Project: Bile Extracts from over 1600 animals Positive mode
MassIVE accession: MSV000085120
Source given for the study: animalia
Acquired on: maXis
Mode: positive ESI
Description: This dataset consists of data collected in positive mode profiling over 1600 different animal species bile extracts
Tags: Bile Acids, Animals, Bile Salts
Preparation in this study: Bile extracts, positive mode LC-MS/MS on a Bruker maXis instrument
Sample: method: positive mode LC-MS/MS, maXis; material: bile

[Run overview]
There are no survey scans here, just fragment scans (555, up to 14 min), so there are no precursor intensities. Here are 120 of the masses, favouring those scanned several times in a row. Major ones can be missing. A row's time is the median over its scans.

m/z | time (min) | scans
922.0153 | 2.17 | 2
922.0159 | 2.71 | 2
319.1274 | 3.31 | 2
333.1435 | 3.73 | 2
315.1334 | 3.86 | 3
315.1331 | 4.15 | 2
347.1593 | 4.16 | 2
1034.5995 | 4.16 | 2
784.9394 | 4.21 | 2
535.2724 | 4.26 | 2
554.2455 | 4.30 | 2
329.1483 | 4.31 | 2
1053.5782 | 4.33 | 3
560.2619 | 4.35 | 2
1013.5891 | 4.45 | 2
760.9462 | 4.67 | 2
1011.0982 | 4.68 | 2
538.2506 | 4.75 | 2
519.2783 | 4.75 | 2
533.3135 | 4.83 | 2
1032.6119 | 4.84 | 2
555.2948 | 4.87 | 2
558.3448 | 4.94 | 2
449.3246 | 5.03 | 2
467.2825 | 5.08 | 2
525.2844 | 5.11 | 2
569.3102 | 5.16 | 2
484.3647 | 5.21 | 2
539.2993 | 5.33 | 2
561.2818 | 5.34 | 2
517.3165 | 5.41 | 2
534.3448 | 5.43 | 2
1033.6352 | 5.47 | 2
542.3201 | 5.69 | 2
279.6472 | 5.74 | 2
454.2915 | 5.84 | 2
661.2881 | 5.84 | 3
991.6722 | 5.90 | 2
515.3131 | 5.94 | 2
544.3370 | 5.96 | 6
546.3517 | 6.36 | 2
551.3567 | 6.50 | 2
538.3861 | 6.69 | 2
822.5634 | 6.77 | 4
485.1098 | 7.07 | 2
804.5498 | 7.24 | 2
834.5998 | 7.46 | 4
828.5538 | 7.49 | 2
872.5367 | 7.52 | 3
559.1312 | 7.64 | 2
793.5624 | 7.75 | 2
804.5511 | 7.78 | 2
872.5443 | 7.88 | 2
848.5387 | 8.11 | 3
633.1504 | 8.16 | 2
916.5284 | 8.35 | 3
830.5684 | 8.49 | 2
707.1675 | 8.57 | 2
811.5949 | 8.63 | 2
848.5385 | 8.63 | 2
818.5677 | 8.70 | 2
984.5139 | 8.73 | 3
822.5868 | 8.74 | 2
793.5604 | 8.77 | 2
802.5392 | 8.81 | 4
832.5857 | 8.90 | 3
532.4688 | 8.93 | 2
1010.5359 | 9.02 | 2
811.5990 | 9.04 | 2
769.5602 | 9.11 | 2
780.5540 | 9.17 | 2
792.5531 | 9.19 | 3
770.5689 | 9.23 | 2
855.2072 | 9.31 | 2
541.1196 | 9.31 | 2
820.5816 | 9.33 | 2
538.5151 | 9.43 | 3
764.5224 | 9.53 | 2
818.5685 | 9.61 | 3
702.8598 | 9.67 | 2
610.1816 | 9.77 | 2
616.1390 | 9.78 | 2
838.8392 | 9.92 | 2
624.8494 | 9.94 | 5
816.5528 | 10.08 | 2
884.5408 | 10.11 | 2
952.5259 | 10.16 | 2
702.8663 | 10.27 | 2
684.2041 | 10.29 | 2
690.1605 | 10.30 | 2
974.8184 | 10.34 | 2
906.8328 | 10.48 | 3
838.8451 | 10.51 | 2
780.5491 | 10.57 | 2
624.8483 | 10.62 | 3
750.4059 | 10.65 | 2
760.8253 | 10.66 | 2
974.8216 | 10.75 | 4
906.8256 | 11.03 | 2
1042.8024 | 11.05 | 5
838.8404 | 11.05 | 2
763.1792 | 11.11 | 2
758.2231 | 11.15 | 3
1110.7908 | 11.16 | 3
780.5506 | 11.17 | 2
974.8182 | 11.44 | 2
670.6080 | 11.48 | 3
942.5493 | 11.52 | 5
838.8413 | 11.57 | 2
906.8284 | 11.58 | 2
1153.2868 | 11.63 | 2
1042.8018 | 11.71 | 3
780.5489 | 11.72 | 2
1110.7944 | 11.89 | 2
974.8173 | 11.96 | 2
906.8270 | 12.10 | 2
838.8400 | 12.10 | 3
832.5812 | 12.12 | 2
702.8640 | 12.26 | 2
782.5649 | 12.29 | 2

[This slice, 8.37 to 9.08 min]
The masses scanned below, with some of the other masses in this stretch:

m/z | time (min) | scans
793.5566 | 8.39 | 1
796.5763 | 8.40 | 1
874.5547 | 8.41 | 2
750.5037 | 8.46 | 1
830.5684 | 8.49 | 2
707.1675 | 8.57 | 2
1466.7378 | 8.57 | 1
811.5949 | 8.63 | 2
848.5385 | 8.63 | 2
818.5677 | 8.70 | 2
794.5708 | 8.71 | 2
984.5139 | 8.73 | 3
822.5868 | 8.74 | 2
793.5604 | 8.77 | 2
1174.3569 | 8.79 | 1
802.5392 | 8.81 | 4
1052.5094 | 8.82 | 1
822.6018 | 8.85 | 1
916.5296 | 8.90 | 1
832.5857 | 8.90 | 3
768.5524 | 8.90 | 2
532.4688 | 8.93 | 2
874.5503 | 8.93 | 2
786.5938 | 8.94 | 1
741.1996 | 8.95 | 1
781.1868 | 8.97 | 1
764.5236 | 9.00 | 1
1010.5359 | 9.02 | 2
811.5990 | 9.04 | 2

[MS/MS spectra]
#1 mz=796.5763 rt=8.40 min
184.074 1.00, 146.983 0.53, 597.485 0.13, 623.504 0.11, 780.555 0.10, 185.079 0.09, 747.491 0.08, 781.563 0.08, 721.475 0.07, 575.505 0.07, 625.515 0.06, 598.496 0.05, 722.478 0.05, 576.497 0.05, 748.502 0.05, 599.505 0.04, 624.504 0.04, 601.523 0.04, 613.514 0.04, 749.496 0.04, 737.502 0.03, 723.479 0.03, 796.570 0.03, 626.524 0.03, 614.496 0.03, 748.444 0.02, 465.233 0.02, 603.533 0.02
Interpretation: Ion C45H83NO8P+, likely [M+H]+ of C45H82NO8P; structure open. Estimated probability 0.94. Likely class: Glycerophospholipids.
Peaks:
- m/z 780.555 C44H79NO8P+ (CH4 lost)
- m/z 623.504 C34H72O7P+ (C11H11NO lost)
- m/z 601.523 C39H69O4+ (C6H14NO4P lost)
- m/z 599.505 C39H67O4+ (C6H16NO4P lost)
- m/z 576.497 C36H66NO4+
- m/z 575.505 C37H67O4+
- m/z 184.074 C5H15NO4P+
- m/z 146.983 C4H4O4P+

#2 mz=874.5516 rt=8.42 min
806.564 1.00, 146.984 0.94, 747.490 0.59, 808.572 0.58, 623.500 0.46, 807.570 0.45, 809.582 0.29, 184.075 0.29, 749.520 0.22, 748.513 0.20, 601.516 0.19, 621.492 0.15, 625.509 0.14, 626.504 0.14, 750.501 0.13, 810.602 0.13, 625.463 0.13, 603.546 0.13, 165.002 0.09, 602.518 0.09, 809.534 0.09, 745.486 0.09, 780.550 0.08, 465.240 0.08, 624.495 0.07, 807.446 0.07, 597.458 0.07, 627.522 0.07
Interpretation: Best ion formula, uncertain: C47H82NNaO10P+. This ion alone may not settle the call. Estimated probability 0.53.
Peaks:
- m/z 184.075 C12H10NO+
- m/z 146.984 C4H4O4P+

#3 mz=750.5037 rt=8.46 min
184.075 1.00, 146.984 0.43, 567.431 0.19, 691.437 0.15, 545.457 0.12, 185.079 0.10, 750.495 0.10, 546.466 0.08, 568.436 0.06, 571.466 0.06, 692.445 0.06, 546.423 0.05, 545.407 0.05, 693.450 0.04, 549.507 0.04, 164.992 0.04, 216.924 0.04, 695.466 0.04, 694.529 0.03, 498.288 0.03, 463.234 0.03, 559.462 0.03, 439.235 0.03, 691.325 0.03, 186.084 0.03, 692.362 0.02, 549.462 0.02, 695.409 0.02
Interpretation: The ion is C40H74NNaO8P+. Estimated probability 0.96. Likely class: Glycerophospholipids.
Peaks:
- m/z 750.495 precursor
- m/z 693.450 C37H67NaO8P+ (C3H7N lost)
- m/z 146.984 C4H4O4P+

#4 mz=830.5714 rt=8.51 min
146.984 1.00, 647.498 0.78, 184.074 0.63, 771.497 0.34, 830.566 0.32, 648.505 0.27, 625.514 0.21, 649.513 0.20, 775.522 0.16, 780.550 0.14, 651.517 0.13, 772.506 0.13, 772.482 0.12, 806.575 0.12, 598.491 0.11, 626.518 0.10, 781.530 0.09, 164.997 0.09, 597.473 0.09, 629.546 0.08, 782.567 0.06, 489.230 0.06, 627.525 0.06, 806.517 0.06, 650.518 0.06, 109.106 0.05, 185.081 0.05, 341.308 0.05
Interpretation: Likely the lipid PC 38:5 (C46H82NO8P, [M+Na]+). Estimated probability 0.89.
Peaks:
- m/z 830.566 precursor
- m/z 806.575 C46H81NO8P+ (HNa lost)
- m/z 772.482 C42H72NNaO8P+ (C4H10 lost)
- m/z 771.497 C43H73NaO8P+ (C3H9N lost)
- m/z 146.984 C4H4O4P+

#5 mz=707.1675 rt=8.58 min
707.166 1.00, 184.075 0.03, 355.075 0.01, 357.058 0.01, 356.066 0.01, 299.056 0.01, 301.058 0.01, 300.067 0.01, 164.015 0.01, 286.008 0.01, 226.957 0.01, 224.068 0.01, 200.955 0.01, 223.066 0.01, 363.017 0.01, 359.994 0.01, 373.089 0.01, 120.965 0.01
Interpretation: Likely siloxane background ion. A better scan would help confirm this. Estimated probability 0.93.

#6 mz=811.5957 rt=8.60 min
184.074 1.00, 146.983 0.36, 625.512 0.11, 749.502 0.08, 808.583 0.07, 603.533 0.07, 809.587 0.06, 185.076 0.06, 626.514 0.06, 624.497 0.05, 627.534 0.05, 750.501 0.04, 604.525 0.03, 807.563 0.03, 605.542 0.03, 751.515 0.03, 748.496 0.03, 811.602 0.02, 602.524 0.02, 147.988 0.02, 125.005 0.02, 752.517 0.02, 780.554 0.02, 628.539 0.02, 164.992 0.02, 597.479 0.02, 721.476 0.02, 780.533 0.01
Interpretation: Tentatively the lipid PC 38:4 (C46H84NO8P, [M+H]+). The selected precursor is its M+1 isotope peak. Estimated probability 0.53.

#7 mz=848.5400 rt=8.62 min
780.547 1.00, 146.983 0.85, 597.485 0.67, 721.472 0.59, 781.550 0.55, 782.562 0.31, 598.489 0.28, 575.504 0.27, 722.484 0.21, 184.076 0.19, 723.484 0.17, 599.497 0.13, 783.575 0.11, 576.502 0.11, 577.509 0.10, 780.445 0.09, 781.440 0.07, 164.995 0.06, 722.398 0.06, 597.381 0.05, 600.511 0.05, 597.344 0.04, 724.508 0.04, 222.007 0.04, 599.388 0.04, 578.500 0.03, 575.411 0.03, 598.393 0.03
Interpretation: Best ion formula, uncertain: C45H80NNaO10P+. This ion alone may not settle the call. Estimated probability 0.78.
Peaks:
- m/z 722.398 C36H62NNaO10P+ (C9H18 lost)
- m/z 184.076 C12H10NO+

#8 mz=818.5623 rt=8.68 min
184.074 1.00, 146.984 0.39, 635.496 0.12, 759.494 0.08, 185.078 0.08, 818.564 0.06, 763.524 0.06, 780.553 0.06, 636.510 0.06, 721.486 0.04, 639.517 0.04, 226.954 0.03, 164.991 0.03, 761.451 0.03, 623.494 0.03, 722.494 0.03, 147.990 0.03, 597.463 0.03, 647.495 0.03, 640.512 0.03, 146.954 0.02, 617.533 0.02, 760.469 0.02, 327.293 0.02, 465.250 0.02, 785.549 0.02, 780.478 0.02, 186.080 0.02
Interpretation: The ion is C45H82NNaO8P+. Estimated probability 0.94. Likely class: Glycerophospholipids.
Peaks:
- m/z 818.564 precursor
- m/z 759.494 C42H73NaO8P+ (C3H9N lost)
- m/z 146.984 C4H4O4P+

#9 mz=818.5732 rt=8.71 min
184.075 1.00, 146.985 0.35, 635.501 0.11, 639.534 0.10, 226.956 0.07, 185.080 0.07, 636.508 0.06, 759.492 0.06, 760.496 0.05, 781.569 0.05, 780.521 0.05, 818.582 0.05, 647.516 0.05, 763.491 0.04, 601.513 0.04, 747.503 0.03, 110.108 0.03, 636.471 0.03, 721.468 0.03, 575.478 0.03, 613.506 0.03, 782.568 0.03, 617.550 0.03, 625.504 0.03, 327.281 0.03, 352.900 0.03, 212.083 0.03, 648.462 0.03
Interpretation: The ion is C45H82NNaO8P+. Estimated probability 0.94. Likely class: Glycerophospholipids.
Peaks:
- m/z 781.569 C45H82O8P+ (NNa lost)
- m/z 759.492 C42H73NaO8P+ (C3H9N lost)
- m/z 184.075 C12H10NO+
- m/z 146.985 C4H4O4P+

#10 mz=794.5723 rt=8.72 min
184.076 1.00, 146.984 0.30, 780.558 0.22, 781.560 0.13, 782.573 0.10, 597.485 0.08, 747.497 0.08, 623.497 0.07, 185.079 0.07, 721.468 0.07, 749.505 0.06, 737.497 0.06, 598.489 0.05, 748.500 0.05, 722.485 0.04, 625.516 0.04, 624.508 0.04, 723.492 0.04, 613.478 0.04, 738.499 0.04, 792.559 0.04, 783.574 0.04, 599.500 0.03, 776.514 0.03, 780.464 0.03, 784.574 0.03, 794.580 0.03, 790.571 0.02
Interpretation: Ion C45H81NO8P+, likely [M+H]+ of C45H80NO8P; structure open. Estimated probability 0.90. Likely class: Glycerophospholipids. A better scan would help confirm this.
Peaks:
- m/z 780.558 C44H79NO8P+ (CH2 lost)
- m/z 749.505 C43H74O8P+ (C2H7N lost)
- m/z 723.492 C41H72O8P+ (C4H9N lost)
- m/z 184.076 C12H10NO+
- m/z 146.984 C4H4O4P+

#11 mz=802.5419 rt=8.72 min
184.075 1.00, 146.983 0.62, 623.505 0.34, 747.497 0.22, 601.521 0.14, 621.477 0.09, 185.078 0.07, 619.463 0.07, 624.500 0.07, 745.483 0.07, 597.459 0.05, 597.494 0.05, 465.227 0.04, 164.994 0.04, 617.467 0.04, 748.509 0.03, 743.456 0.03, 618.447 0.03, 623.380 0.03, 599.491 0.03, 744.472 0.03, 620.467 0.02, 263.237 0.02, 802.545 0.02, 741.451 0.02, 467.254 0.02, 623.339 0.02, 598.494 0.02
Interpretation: Likely the lipid PC 38:8 (C46H76NO8P, [M+H]+). Estimated probability 0.86.
Peaks:
- m/z 802.545 precursor
- m/z 747.497 C43H72O8P+ (C3H5N lost)
- m/z 745.483 C43H70O8P+ (C3H7N lost)
- m/z 601.521 C39H69O4+
- m/z 164.994 C4H6O5P+
- m/z 146.983 C4H4O4P+

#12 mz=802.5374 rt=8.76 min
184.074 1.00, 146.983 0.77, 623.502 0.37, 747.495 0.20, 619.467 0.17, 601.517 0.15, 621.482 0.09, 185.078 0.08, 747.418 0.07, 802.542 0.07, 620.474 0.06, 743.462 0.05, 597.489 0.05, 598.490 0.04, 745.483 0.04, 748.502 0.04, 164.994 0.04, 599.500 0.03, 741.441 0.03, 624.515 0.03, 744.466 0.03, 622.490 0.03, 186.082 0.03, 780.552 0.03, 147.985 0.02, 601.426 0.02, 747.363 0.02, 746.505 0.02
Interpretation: Likely the lipid PC 38:8 (C46H76NO8P, [M+H]+). Estimated probability 0.86.
Peaks:
- m/z 802.542 precursor
- m/z 747.495 C43H72O8P+ (C3H5N lost)
- m/z 745.483 C43H70O8P+ (C3H7N lost)
- m/z 743.462 C43H68O8P+ (C3H9N lost)
- m/z 620.474 C37H67NO4P+ (C9H10O4 lost)
- m/z 601.517 C39H69O4+
- m/z 598.490 C35H69NO4P+
- m/z 146.983 C4H4O4P+

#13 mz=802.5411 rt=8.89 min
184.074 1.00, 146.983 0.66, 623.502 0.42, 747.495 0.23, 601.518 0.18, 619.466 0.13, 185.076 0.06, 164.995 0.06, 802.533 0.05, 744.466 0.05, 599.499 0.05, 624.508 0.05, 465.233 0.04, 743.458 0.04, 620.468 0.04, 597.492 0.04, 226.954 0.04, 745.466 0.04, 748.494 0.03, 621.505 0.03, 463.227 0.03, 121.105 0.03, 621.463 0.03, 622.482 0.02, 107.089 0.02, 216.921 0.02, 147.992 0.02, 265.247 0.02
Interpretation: Likely the lipid PC 38:8 (C46H76NO8P, [M+H]+). Estimated probability 0.85.
Peaks:
- m/z 802.533 precursor
- m/z 747.495 C43H72O8P+ (C3H5N lost)
- m/z 743.458 C43H68O8P+ (C3H9N lost)
- m/z 601.518 C39H69O4+
- m/z 597.492 C39H65O4+
- m/z 164.995 C4H6O5P+
- m/z 146.983 C4H4O4P+

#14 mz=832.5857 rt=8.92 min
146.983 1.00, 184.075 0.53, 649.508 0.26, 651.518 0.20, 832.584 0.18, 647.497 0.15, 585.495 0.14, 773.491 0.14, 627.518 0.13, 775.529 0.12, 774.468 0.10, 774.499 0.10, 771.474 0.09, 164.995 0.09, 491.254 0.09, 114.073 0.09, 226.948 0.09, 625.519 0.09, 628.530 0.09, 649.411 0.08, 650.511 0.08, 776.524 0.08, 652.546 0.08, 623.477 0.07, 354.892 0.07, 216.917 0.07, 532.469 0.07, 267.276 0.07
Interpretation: Ion C48H83NO8P+, likely [M+H]+ of C48H82NO8P; structure open. Estimated probability 0.71. Likely class: Glycerophospholipids.
Peaks:
- m/z 832.584 precursor
- m/z 776.524 C44H75NO8P+ (C4H8 lost)
- m/z 775.529 C45H76O8P+ (C3H7N lost)
- m/z 774.499 C44H73NO8P+ (C4H10 lost)
- m/z 628.530 C40H70NO4+
- m/z 623.477 C37H68O5P+
- m/z 491.254 C27H40O6P+
- m/z 184.075 C12H10NO+
- m/z 164.995 C4H6O5P+
- m/z 146.983 C4H4O4P+

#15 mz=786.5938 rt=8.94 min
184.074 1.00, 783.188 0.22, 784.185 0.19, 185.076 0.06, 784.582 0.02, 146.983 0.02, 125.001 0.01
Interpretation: The ion is C44H85NO8P+. Estimated probability 0.99. Likely class: Glycerophospholipids.

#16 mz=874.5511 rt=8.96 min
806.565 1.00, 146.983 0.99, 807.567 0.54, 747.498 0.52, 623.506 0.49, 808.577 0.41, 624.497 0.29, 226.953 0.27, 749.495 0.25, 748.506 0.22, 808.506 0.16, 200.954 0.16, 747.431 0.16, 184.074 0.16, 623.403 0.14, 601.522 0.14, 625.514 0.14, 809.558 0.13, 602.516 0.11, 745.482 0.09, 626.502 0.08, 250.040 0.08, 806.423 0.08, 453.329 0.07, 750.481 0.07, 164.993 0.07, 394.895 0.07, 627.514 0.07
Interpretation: Best ion formula, uncertain: C47H82NNaO10P+. This ion alone may not settle the call. Estimated probability 0.63.
Peaks:
- m/z 750.481 C45H69NO6P+
- m/z 601.522 C39H69O4+
- m/z 200.954 C4H3NaO6P+

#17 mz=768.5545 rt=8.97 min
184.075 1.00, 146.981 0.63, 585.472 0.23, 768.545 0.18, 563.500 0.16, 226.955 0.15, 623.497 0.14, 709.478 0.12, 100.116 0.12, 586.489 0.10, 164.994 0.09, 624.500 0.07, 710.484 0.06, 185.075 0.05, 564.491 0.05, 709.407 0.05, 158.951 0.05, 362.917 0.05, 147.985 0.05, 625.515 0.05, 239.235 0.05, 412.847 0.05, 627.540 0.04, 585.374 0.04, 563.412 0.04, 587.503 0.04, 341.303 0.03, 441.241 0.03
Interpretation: Best ion formula, uncertain: C43H79NO8P+.
Peaks:
- m/z 768.545 precursor
- m/z 709.478 C40H70O8P+ (C3H9N lost)
- m/z 563.500 C36H67O4+
- m/z 239.235 C16H31O+
- m/z 184.075 C12H10NO+
- m/z 164.994 C4H6O5P+

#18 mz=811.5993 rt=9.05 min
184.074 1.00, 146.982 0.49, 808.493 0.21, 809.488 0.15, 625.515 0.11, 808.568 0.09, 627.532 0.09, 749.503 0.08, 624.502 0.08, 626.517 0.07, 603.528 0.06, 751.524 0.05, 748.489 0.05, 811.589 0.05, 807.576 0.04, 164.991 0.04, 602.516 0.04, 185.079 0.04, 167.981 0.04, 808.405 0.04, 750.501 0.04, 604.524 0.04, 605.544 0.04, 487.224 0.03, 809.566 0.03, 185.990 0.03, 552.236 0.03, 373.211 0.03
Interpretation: Tentatively the lipid PC 38:4 (C46H84NO8P, [M+H]+). The selected precursor is its M+1 isotope peak. Estimated probability 0.62.

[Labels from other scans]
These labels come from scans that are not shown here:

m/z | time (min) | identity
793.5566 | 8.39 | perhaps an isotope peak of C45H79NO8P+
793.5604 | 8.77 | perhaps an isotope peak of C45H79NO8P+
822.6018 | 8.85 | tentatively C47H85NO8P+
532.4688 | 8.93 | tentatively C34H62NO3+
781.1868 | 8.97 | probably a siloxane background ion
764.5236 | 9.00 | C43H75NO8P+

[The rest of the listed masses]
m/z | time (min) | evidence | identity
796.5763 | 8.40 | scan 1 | probably C45H82NO8P [M+H]+
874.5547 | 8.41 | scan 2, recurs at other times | tentatively C47H82NNaO10P+ (perhaps background, or a peak's tail)
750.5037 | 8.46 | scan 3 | C40H74NNaO8P+
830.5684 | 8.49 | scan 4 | likely PC 38:5, C46H82NO8P [M+Na]+
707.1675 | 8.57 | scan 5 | probably a siloxane background ion
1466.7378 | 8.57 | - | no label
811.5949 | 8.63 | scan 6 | perhaps an isotope peak of C46H85NO8P+
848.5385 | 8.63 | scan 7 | tentatively C45H80NNaO10P+
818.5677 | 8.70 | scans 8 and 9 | C45H82NNaO8P+
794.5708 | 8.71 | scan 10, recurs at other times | probably C45H80NO8P [M+H]+ (perhaps background, or a peak's tail)
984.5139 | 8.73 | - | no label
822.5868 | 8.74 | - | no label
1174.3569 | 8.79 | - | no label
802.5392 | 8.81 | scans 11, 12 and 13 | likely PC 38:8, C46H76NO8P [M+H]+
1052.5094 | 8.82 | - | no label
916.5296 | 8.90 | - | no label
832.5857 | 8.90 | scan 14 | probably C48H82NO8P [M+H]+
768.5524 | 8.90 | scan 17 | tentatively C43H79NO8P+
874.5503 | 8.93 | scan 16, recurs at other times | tentatively C47H82NNaO10P+ (perhaps background, or a peak's tail)
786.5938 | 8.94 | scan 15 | C44H85NO8P+
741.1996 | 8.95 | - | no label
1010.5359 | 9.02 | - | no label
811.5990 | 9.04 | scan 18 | perhaps an isotope peak of C46H85NO8P+